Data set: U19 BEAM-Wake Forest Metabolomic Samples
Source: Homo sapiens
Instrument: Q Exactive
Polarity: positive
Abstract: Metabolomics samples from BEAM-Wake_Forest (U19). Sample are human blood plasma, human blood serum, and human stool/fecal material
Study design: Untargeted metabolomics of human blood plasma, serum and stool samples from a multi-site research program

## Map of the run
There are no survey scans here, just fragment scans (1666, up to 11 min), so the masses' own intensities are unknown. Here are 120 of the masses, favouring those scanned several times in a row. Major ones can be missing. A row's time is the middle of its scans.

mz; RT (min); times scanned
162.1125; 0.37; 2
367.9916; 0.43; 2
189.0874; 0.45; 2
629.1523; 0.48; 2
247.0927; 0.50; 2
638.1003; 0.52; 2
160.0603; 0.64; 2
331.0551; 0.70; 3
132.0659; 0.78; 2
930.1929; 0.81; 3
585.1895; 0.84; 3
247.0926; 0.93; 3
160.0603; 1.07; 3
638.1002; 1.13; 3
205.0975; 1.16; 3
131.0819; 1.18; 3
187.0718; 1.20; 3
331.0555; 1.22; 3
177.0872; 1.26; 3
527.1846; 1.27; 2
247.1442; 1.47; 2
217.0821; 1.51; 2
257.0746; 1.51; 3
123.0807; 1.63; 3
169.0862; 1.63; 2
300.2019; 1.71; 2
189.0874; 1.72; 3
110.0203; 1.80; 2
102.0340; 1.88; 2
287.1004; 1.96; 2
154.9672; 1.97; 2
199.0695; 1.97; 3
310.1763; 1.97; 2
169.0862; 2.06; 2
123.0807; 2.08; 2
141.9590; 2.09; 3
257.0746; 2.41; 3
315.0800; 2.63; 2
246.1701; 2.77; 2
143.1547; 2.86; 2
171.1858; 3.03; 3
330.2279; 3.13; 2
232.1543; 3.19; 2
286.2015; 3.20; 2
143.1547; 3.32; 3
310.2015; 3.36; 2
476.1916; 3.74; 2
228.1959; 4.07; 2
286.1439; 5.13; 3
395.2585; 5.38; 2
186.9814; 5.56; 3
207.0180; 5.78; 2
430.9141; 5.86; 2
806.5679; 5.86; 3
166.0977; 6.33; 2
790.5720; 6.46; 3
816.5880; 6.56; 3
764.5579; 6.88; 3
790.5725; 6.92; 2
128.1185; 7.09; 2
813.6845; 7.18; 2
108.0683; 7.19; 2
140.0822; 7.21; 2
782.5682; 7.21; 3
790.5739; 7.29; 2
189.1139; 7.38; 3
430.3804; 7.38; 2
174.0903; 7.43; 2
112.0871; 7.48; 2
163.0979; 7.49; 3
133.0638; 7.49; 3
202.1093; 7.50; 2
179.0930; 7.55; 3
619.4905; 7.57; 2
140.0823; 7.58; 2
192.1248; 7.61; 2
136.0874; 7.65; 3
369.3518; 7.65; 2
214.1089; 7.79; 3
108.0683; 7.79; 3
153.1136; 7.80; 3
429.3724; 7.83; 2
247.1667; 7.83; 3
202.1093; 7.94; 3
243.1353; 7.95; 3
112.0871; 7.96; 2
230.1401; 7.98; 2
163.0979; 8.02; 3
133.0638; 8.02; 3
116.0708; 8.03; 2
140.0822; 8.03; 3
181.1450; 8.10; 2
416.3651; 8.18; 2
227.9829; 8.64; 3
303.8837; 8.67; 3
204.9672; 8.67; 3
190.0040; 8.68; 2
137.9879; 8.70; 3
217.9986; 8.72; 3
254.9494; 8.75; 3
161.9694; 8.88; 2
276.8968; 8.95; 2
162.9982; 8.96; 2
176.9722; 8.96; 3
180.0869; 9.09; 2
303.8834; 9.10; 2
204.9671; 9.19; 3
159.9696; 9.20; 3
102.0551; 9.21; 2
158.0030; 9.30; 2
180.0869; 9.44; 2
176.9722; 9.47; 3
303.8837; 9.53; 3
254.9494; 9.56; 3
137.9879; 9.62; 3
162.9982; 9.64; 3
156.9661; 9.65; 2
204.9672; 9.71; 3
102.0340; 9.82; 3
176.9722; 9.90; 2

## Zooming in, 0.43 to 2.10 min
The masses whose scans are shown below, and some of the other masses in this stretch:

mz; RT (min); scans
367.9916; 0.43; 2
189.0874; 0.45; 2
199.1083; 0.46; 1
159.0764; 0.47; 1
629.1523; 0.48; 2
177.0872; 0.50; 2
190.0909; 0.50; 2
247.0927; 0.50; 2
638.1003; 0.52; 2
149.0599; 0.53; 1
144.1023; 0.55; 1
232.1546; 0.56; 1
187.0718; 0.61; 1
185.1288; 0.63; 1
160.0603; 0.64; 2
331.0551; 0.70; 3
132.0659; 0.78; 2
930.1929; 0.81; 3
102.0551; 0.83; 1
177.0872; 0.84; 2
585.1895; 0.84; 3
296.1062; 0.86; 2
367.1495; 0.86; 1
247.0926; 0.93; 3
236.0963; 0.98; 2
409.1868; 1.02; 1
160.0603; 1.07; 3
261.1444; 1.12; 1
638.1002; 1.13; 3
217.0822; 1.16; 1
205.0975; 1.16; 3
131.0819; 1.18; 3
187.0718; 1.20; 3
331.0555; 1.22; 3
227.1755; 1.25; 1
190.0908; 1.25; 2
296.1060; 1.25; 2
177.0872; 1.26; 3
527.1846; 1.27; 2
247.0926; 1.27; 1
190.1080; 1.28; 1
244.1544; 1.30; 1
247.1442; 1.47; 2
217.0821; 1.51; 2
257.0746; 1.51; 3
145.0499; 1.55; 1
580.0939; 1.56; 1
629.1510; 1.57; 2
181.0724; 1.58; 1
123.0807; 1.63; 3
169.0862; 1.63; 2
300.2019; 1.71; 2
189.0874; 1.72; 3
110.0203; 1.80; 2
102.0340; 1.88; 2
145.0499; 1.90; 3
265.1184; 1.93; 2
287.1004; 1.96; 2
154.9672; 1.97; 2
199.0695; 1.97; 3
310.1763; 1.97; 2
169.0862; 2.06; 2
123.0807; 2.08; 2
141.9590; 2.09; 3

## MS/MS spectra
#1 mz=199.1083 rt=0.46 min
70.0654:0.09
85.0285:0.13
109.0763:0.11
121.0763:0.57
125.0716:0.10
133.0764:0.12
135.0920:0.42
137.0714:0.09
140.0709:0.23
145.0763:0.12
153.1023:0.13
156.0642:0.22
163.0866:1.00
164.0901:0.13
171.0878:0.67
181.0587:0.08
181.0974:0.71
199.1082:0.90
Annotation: Likely formula C9H14N2O3 ([M+H]+, ion C9H15N2O3+).
Peak formulas, by exact mass: 199.1082 precursor; 181.0974 C9H13N2O2+ (loss of H2O); 163.0866 C9H11N2O+ (loss of 2 H2O); 153.1023 C8H13N2O+ (loss of CH2O2); 145.0763 C9H9N2+ (loss of 3 H2O); 140.0709 C7H10NO2+ (loss of C2H5NO); 137.0714 C7H9N2O+ (loss of C2H6O2); 135.0920 C8H11N2+ (loss of CH2O2 + H2O); 133.0764 C8H9N2+; 125.0716 C6H9N2O+ (loss of C3H6O2); 121.0763 C7H9N2+ (loss of C2H6O3); 109.0763 C6H9N2+ (loss of C3H6O3); 85.0285 C4H5O2+; 70.0654 C4H8N+
Structure candidates for C9H14N2O3 [M+H]+, most likely first: 26% 2-Methyl-3-(2',3',4'-trihydroxybutyl)pyrazine, Cc1nccnc1CC(O)C(O)CO; 13% 4-(6-methylpyrazin-2-yl)butane-1,2,3-triol, Cc1cncc(CC(O)C(O)CO)n1; 61% not listed

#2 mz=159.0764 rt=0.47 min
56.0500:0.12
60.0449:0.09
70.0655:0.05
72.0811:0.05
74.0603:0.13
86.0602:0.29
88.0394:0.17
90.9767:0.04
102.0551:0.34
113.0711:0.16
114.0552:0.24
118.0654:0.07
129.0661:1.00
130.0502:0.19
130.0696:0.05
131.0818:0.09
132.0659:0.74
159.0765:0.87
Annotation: Ion formula C6H11N2O3+; adduct and structure open.
Peak formulas, by exact mass: 159.0765 precursor; 132.0659 C5H10NO3+ (loss of HCN); 131.0818 C5H11N2O2+ (loss of CO); 130.0502 C5H8NO3+ (loss of CH3N); 129.0661 C5H9N2O2+ (loss of CH2O); 114.0552 C5H8NO2+ (loss of CH3NO); 113.0711 C5H9N2O+ (loss of CH2O2); 102.0551 C4H8NO2+ (loss of C2H3NO); 88.0394 C3H6NO2+ (loss of C3H5NO); 86.0602 C4H8NO+ (loss of C2H3NO2); 74.0603 C3H8NO+ (loss of C3H3NO2); 72.0811 C4H10N+ (loss of C2HNO3); 70.0655 C4H8N+ (loss of C2H3NO3); 60.0449 C2H6NO+ (loss of C4H5NO2); 56.0500 C3H6N+
Structure candidates for C6H10N2O3 [M+H]+, most likely first: 14% 2-[cyanomethyl(2-hydroxyethyl)amino]acetic acid, N#CCN(CCO)CC(=O)O; 86% not listed

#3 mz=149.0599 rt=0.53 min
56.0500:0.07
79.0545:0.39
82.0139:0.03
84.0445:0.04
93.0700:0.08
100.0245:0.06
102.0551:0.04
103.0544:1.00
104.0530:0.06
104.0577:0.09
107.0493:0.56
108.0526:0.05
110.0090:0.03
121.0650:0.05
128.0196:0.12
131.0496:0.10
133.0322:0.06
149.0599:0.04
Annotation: Ion formula C9H9O2+; adduct and structure open. Possibly formed in the source.
Peak formulas, by exact mass: 149.0599 precursor; 131.0496 C9H7O+ (loss of H2O); 121.0650 C8H9O+ (loss of CO); 107.0493 C7H7O+ (loss of C2H2O); 103.0544 C8H7+ (loss of CH2O2); 93.0700 C7H9+ (loss of C2O2); 79.0545 C6H7+ (loss of C3H2O2)

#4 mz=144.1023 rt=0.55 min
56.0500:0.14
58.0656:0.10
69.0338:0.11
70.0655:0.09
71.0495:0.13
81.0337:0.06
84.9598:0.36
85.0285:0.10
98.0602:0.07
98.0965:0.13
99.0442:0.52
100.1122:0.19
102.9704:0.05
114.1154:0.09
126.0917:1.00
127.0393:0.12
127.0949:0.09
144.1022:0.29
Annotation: Ion formula C7H14NO2+; adduct and structure open.
Peak formulas, by exact mass: 144.1022 precursor; 126.0917 C7H12NO+ (loss of H2O); 100.1122 C6H14N+ (loss of CO2); 99.0442 C5H7O2+ (loss of C2H7N); 98.0965 C6H12N+ (loss of CH2O2); 98.0602 C5H8NO+ (loss of C2H6O); 85.0285 C4H5O2+ (loss of C3H9N); 81.0337 C5H5O+; 71.0495 C4H7O+ (loss of C3H7NO); 70.0655 C4H8N+ (loss of C3H6O2); 69.0338 C4H5O+ (loss of C3H9NO); 58.0656 C3H8N+ (loss of C4H6O2); 56.0500 C3H6N+ (loss of C4H8O2)

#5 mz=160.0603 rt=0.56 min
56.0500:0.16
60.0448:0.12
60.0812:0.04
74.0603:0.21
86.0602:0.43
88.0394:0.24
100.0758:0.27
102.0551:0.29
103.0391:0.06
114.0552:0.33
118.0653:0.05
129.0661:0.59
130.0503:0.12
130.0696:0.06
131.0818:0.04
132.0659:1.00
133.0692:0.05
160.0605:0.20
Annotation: Ion formula C6H10NO4+; adduct and structure open. Possibly formed in the source.
Peak formulas, by exact mass: 160.0605 precursor; 132.0659 C5H10NO3+ (loss of CO); 130.0503 C5H8NO3+ (loss of CH2O); 114.0552 C5H8NO2+ (loss of CH2O2); 103.0391 C4H7O3+ (loss of C2H3NO); 102.0551 C4H8NO2+ (loss of C2H2O2); 88.0394 C3H6NO2+ (loss of C3H4O2); 86.0602 C4H8NO+ (loss of C2H2O3); 74.0603 C3H8NO+ (loss of C3H2O3); 60.0812 C3H10N+ (loss of C3O4); 60.0448 C2H6NO+; 56.0500 C3H6N+

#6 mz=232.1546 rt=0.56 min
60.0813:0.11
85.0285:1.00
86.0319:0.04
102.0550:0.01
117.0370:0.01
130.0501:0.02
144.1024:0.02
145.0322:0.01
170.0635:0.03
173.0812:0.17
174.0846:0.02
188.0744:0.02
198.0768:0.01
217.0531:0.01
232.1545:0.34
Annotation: Lipid CAR 4:0 (C11H21NO4, [M+H]+), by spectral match. (acylcarnitine).
Peak formulas, by exact mass: 232.1545 precursor; 173.0812 C8H13O4+ (loss of C3H9N); 144.1024 C7H14NO2+ (loss of C4H8O2); 85.0285 C4H5O2+; 60.0813 C3H10N+

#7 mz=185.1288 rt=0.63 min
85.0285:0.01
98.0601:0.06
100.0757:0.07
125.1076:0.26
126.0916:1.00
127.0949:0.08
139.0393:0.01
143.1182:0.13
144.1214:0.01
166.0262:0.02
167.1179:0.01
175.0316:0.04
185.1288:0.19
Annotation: Ion formula C9H17N2O2+; adduct and structure open.
Peak formulas, by exact mass: 185.1288 precursor; 143.1182 C7H15N2O+ (loss of C2H2O); 126.0916 C7H12NO+ (loss of C2H5NO); 125.1076 C7H13N2+ (loss of C2H4O2); 100.0757 C5H10NO+ (loss of C4H7NO); 98.0601 C5H8NO+ (loss of C4H9NO)

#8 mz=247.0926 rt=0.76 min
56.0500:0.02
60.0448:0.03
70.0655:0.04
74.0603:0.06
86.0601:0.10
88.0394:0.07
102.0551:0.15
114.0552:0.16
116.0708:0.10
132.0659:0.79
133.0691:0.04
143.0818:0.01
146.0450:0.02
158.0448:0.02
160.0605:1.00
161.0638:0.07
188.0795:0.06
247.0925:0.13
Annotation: Ion formula C9H15N2O6+; adduct and structure open. Likely class: Carboxylic acids and derivatives.
Peak formulas, by exact mass: 247.0925 precursor; 160.0605 C6H10NO4+ (loss of C3H5NO2); 132.0659 C5H10NO3+; 116.0708 C5H10NO2+; 114.0552 C5H8NO2+; 102.0551 C4H8NO2+; 88.0394 C3H6NO2+; 86.0601 C4H8NO+; 74.0603 C3H8NO+
Structure candidates, most likely first: 17% O=C(O)CN(CO)CCN(CC(=O)O)CC(=O)O as [M+H-H2O]+; 6% C=[N+](CCN(CC(=O)O)CC(=O)O)CC(=O)O as [M]+; 77% not listed

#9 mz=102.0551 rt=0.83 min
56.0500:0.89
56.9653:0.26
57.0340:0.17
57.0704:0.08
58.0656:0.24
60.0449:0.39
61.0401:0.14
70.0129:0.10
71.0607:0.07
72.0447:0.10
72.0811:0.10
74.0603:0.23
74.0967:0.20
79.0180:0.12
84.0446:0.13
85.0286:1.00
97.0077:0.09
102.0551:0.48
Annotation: Ion formula C4H8NO2+; adduct and structure open. Possibly formed in the source.
Peak formulas, by exact mass: 102.0551 precursor; 85.0286 C4H5O2+ (loss of NH3); 84.0446 C4H6NO+ (loss of H2O); 74.0603 C3H8NO+ (loss of CO); 72.0447 C3H6NO+ (loss of CH2O); 60.0449 C2H6NO+ (loss of C2H2O); 58.0656 C3H8N+ (loss of CO2); 57.0340 C3H5O+ (loss of CH3NO); 56.0500 C3H6N+ (loss of CH2O2)

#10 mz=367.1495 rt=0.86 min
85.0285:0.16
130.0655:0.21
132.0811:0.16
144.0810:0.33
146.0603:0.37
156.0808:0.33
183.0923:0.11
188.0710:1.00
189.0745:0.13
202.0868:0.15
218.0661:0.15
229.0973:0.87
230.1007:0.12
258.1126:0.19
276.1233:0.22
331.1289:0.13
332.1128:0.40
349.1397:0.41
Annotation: [M+H]+ of C17H22N2O7. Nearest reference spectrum 1-beta-D-Glucopyranosyl-L-tryptophan, NC(Cc1cn(C2OC(CO)C(O)C(O)C2O)c2ccccc12)C(=O)O; the fit is partial, so an isomer is as likely.
Peak formulas, by exact mass: 332.1128 C17H18NO6+ (loss of H2O + NH3); 276.1233 C15H18NO4+ (loss of C2H5NO3); 258.1126 C15H16NO3+; 229.0973 C13H13N2O2+; 218.0661 C8H12NO6+; 202.0868 C12H12NO2+; 188.0710 C11H10NO2+; 183.0923 C12H11N2+; 156.0808 C11H10N+; 146.0603 C9H8NO+; 144.0810 C10H10N+; 132.0811 C9H10N+; 130.0655 C9H8N+; 85.0285 C4H5O2+

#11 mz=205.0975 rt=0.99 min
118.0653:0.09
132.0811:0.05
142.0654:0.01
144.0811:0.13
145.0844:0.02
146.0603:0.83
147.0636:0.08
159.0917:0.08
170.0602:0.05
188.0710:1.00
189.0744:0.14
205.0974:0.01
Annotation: Level 2: Tryptophan | C11H12N2O2 | [M+H]+ | NC(Cc1c[nH]c2ccccc12)C(=O)O Alternative with the same formula: O=C(O)CNCc1c[nH]c2ccccc12. Class: Organoheterocyclic compounds / Indoles and derivatives.
Peak formulas, by exact mass: 205.0974 precursor; 188.0710 C11H10NO2+ (loss of NH3); 170.0602 C11H8NO+ (loss of H2O + NH3); 159.0917 C10H11N2+ (loss of CH2O2); 146.0603 C9H8NO+ (loss of C2H5NO); 144.0811 C10H10N+ (loss of CH3NO2); 142.0654 C10H8N+ (loss of CH5NO2); 132.0811 C9H10N+ (loss of C2H3NO2); 118.0653 C8H8N+ (loss of C3H5NO2)

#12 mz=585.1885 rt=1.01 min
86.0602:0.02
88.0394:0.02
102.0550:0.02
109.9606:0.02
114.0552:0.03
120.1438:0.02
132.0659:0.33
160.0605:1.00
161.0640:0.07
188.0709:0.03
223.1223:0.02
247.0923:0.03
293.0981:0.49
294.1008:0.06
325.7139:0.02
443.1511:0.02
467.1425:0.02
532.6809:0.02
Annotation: Ion formula C20H33N4O16+; adduct and structure open.
Peak formulas, by exact mass: 293.0981 C10H17N2O8+; 160.0605 C6H10NO4+; 132.0659 C5H10NO3+

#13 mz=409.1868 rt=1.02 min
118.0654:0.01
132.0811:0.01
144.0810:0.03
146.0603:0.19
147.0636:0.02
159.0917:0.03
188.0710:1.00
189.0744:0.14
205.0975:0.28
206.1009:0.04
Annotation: Ion formula C22H25N4O4+; adduct and structure open.
Peak formulas, by exact mass: 205.0975 C11H13N2O2+; 188.0710 C11H10NO2+; 146.0603 C9H8NO+

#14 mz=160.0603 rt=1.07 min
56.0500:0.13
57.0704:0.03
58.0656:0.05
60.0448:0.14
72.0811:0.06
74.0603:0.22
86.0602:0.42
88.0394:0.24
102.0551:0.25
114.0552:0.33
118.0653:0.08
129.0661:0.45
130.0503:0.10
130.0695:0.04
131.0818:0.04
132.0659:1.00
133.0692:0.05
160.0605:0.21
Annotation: Ion formula C6H10NO4+; adduct and structure open. Possibly formed in the source.
Peak formulas, by exact mass: 160.0605 precursor; 132.0659 C5H10NO3+ (loss of CO); 130.0503 C5H8NO3+ (loss of CH2O); 114.0552 C5H8NO2+ (loss of CH2O2); 102.0551 C4H8NO2+ (loss of C2H2O2); 88.0394 C3H6NO2+ (loss of C3H4O2); 86.0602 C4H8NO+ (loss of C2H2O3); 74.0603 C3H8NO+ (loss of C3H2O3); 72.0811 C4H10N+ (loss of C2O4); 60.0448 C2H6NO+; 58.0656 C3H8N+; 56.0500 C3H6N+

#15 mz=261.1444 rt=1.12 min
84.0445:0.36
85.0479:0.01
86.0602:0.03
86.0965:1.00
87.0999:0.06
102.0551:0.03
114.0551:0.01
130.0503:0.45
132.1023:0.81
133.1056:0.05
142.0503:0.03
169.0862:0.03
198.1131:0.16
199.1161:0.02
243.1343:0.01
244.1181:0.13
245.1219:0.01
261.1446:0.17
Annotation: Neutral formula C11H20N2O5 ([M+H]+); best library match gamma-Glutamylleucine, SMILES CC(C)CC(N=C(O)CCC(N)C(=O)O)C(=O)O. A positional isomer or stereoisomer could give the same spectrum.
Peak formulas, by exact mass: 261.1446 precursor; 244.1181 C11H18NO5+ (loss of NH3); 243.1343 C11H19N2O4+ (loss of H2O); 198.1131 C10H16NO3+ (loss of CH5NO2); 169.0862 C9H13O3+ (loss of C2H8N2O2); 142.0503 C6H8NO3+; 132.1023 C6H14NO2+; 130.0503 C5H8NO3+; 102.0551 C4H8NO2+; 86.0965 C5H12N+; 86.0602 C4H8NO+; 84.0445 C4H6NO+

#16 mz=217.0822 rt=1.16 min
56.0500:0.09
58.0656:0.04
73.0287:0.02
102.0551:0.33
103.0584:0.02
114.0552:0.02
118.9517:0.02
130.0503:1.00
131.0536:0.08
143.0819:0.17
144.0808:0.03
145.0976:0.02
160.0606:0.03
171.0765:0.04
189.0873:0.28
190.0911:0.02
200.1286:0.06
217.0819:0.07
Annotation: Ion formula C8H13N2O5+; adduct and structure open. Likely class: Carboxylic acids and derivatives.
Peak formulas, by exact mass: 217.0819 precursor; 189.0873 C7H13N2O4+ (loss of CO); 171.0765 C7H11N2O3+ (loss of CH2O2); 143.0819 C6H11N2O2+ (loss of C2H2O3); 130.0503 C5H8NO3+ (loss of C3H5NO2); 102.0551 C4H8NO2+; 56.0500 C3H6N+

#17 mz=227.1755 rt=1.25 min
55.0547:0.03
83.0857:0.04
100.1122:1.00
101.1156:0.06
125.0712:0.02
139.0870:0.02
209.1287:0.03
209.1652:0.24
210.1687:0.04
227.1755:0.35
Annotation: Ion formula C12H23N2O2+; adduct and structure open.
Peak formulas, by exact mass: 227.1755 precursor; 209.1652 C12H21N2O+ (loss of H2O); 100.1122 C6H14N+; 83.0857 C6H11+

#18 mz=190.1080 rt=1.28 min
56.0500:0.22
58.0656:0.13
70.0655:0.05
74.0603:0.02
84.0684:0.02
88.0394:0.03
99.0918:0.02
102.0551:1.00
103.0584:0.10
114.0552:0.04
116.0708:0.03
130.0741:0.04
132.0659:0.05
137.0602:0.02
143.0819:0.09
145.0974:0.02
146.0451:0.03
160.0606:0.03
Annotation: Ion formula C8H16NO4+; adduct and structure open. Likely class: Carboxylic acids and derivatives.
Peak formulas, by exact mass: 132.0659 C5H10NO3+ (loss of C3H6O); 114.0552 C5H8NO2+ (loss of C3H8O2); 102.0551 C4H8NO2+ (loss of C4H8O2); 70.0655 C4H8N+; 58.0656 C3H8N+; 56.0500 C3H6N+

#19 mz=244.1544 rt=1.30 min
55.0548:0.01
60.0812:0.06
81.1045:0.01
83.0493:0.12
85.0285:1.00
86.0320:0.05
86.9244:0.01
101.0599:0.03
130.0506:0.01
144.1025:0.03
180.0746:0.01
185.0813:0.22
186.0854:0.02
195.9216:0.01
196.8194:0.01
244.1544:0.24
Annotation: Ion formula C12H22NO4+; adduct and structure open. Likely class: Fatty Acyls.
Peak formulas, by exact mass: 244.1544 precursor; 185.0813 C9H13O4+ (loss of C3H9N); 85.0285 C4H5O2+; 83.0493 C5H7O+; 60.0812 C3H10N+

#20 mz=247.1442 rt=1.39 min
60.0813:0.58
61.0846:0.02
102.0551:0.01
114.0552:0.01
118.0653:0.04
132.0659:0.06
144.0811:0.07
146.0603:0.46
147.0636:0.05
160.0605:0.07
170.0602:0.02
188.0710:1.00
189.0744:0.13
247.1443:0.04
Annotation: [M+H]+, C14H18N2O2, C[N+](C)(C)C(Cc1c[nH]c2ccccc12)C(=O)[O-], Hypaphorine [level 2]. Belongs to Carboxylic acids and derivatives.
Peak formulas, by exact mass: 247.1443 precursor; 188.0710 C11H10NO2+ (loss of C3H9N); 170.0602 C11H8NO+; 146.0603 C9H8NO+; 144.0811 C10H10N+; 118.0653 C8H8N+; 60.0813 C3H10N+ protonated trimethylamine

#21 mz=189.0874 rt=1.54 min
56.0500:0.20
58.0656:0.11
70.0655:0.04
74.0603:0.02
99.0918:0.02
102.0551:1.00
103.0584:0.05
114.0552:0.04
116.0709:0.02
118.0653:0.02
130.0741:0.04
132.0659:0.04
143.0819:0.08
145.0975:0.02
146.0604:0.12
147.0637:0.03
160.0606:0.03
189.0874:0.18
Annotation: Ion formula C7H13N2O4+; adduct and structure open. Likely class: Carboxylic acids and derivatives. Possibly formed in the source.
Peak formulas, by exact mass: 189.0874 precursor; 143.0819 C6H11N2O2+ (loss of CH2O2); 114.0552 C5H8NO2+ (loss of C2H5NO2); 102.0551 C4H8NO2+ (loss of C3H5NO2); 70.0655 C4H8N+; 58.0656 C3H8N+; 56.0500 C3H6N+

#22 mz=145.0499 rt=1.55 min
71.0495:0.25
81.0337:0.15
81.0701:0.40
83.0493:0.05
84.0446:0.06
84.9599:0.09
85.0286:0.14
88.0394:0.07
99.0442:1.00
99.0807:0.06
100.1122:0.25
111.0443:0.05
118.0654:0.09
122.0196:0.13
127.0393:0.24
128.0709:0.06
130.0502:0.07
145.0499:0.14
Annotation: Ion formula C6H9O4+; adduct and structure open.
Peak formulas, by exact mass: 145.0499 precursor; 127.0393 C6H7O3+ (loss of H2O); 99.0442 C5H7O2+ (loss of CH2O2); 85.0286 C4H5O2+ (loss of C2H4O2); 83.0493 C5H7O+ (loss of CH2O3); 81.0337 C5H5O+ (loss of CH2O2 + H2O); 71.0495 C4H7O+ (loss of C2H2O3)

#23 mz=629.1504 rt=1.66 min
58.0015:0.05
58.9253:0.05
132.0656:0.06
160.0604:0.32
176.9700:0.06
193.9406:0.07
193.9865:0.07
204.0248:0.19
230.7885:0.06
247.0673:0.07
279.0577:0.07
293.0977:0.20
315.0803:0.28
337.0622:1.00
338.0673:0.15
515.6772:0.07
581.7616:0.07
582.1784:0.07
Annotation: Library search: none. Formula: undetermined. Fragments with one fitting formula: 160.0604 C6H10NO4+, 132.0656 C5H10NO3+.

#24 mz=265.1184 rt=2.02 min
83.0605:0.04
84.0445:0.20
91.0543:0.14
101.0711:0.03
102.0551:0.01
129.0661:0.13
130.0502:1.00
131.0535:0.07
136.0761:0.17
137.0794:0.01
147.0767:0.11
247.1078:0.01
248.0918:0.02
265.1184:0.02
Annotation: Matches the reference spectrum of Phenylacetylglutamine. Formula C13H16N2O4, ion [M+H]+, structure N=C(O)CCC(N=C(O)Cc1ccccc1)C(=O)O.
Peak formulas, by exact mass: 265.1184 precursor; 248.0918 C13H14NO4+ (loss of NH3); 247.1078 C13H15N2O3+ (loss of H2O); 147.0767 C5H11N2O3+; 136.0761 C8H10NO+; 130.0502 C5H8NO3+; 129.0661 C5H9N2O2+; 102.0551 C4H8NO2+; 101.0711 C4H9N2O+; 91.0543 C7H7+ benzyl/tropylium; 84.0445 C4H6NO+; 83.0605 C4H7N2+

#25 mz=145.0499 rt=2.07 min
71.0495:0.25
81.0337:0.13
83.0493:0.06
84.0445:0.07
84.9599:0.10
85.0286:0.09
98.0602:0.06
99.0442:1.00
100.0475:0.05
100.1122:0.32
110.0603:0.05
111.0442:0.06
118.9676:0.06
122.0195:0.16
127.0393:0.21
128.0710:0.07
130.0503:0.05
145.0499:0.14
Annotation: Ion formula C6H9O4+; adduct and structure open.
Peak formulas, by exact mass: 145.0499 precursor; 127.0393 C6H7O3+ (loss of H2O); 99.0442 C5H7O2+ (loss of CH2O2); 85.0286 C4H5O2+ (loss of C2H4O2); 83.0493 C5H7O+ (loss of CH2O3); 81.0337 C5H5O+ (loss of CH2O2 + H2O); 71.0495 C4H7O+ (loss of C2H2O3)

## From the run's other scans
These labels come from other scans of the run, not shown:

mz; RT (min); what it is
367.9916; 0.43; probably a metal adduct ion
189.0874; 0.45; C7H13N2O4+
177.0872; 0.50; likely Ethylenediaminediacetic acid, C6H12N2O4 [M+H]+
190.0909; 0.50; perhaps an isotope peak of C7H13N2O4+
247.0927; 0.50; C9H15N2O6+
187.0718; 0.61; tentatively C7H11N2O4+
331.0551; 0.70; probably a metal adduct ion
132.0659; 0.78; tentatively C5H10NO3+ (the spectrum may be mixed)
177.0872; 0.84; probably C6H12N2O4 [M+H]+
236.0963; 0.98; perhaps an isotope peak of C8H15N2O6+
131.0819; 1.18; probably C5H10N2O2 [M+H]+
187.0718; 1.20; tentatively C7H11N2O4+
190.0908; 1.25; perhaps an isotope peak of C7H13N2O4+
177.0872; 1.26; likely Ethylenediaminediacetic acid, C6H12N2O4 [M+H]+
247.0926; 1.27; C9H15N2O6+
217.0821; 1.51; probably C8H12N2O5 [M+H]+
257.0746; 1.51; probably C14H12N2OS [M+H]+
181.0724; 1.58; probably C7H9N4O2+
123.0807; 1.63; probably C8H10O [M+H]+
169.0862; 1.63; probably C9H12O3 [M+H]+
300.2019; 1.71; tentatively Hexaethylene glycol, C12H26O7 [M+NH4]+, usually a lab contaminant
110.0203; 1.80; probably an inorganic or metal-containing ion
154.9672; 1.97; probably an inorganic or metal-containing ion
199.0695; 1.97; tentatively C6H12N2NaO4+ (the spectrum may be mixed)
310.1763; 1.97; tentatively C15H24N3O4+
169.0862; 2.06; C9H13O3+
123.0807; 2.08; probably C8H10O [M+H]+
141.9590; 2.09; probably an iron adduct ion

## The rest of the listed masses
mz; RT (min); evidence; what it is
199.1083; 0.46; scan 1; probably C9H14N2O3 [M+H]+
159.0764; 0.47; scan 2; C6H11N2O3+
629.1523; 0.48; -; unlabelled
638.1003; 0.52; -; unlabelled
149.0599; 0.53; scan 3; C9H9O2+
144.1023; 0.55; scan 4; C7H14NO2+
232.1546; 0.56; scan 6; putatively CAR 4:0, C11H21NO4 [M+H]+
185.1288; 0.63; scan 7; C9H17N2O2+
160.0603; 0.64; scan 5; C6H10NO4+
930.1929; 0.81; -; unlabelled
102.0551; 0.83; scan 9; C4H8NO2+
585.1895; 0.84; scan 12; C20H33N4O16+
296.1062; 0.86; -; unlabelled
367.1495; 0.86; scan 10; tentatively 1-beta-D-Glucopyranosyl-L-tryptophan or an isomer, C17H22N2O7 [M+H]+
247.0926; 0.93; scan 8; C9H15N2O6+
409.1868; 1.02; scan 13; C22H25N4O4+
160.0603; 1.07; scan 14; C6H10NO4+
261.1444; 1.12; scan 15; putatively gamma-Glutamylleucine or an isomer, C11H20N2O5 [M+H]+
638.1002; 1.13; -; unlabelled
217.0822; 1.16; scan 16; C8H13N2O5+
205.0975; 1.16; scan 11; putatively Tryptophan or an isomer, C11H12N2O2 [M+H]+
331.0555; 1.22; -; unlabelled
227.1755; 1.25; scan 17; C12H23N2O2+
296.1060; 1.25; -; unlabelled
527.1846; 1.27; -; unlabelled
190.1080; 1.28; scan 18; C8H16NO4+
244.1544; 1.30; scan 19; C12H22NO4+
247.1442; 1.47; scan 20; putatively Hypaphorine, C14H18N2O2 [M+H]+
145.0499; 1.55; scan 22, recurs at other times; C6H9O4+ (perhaps background, or a peak's tail)
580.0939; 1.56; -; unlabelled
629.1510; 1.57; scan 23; unlabelled
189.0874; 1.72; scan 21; C7H13N2O4+
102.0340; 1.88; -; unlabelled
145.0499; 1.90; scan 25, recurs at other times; C6H9O4+ (perhaps background, or a peak's tail)
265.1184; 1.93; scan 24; putatively Phenylacetylglutamine, C13H16N2O4 [M+H]+
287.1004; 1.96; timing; probably [M+Na]+ of the molecule that gives 265.1184 (putatively Phenylacetylglutamine)

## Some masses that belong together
- At 1.93 min, 2 masses probably come from one molecule, putatively Phenylacetylglutamine (C13H16N2O4): 265.1184 [M+H]+ and 287.1004 [M+Na]+.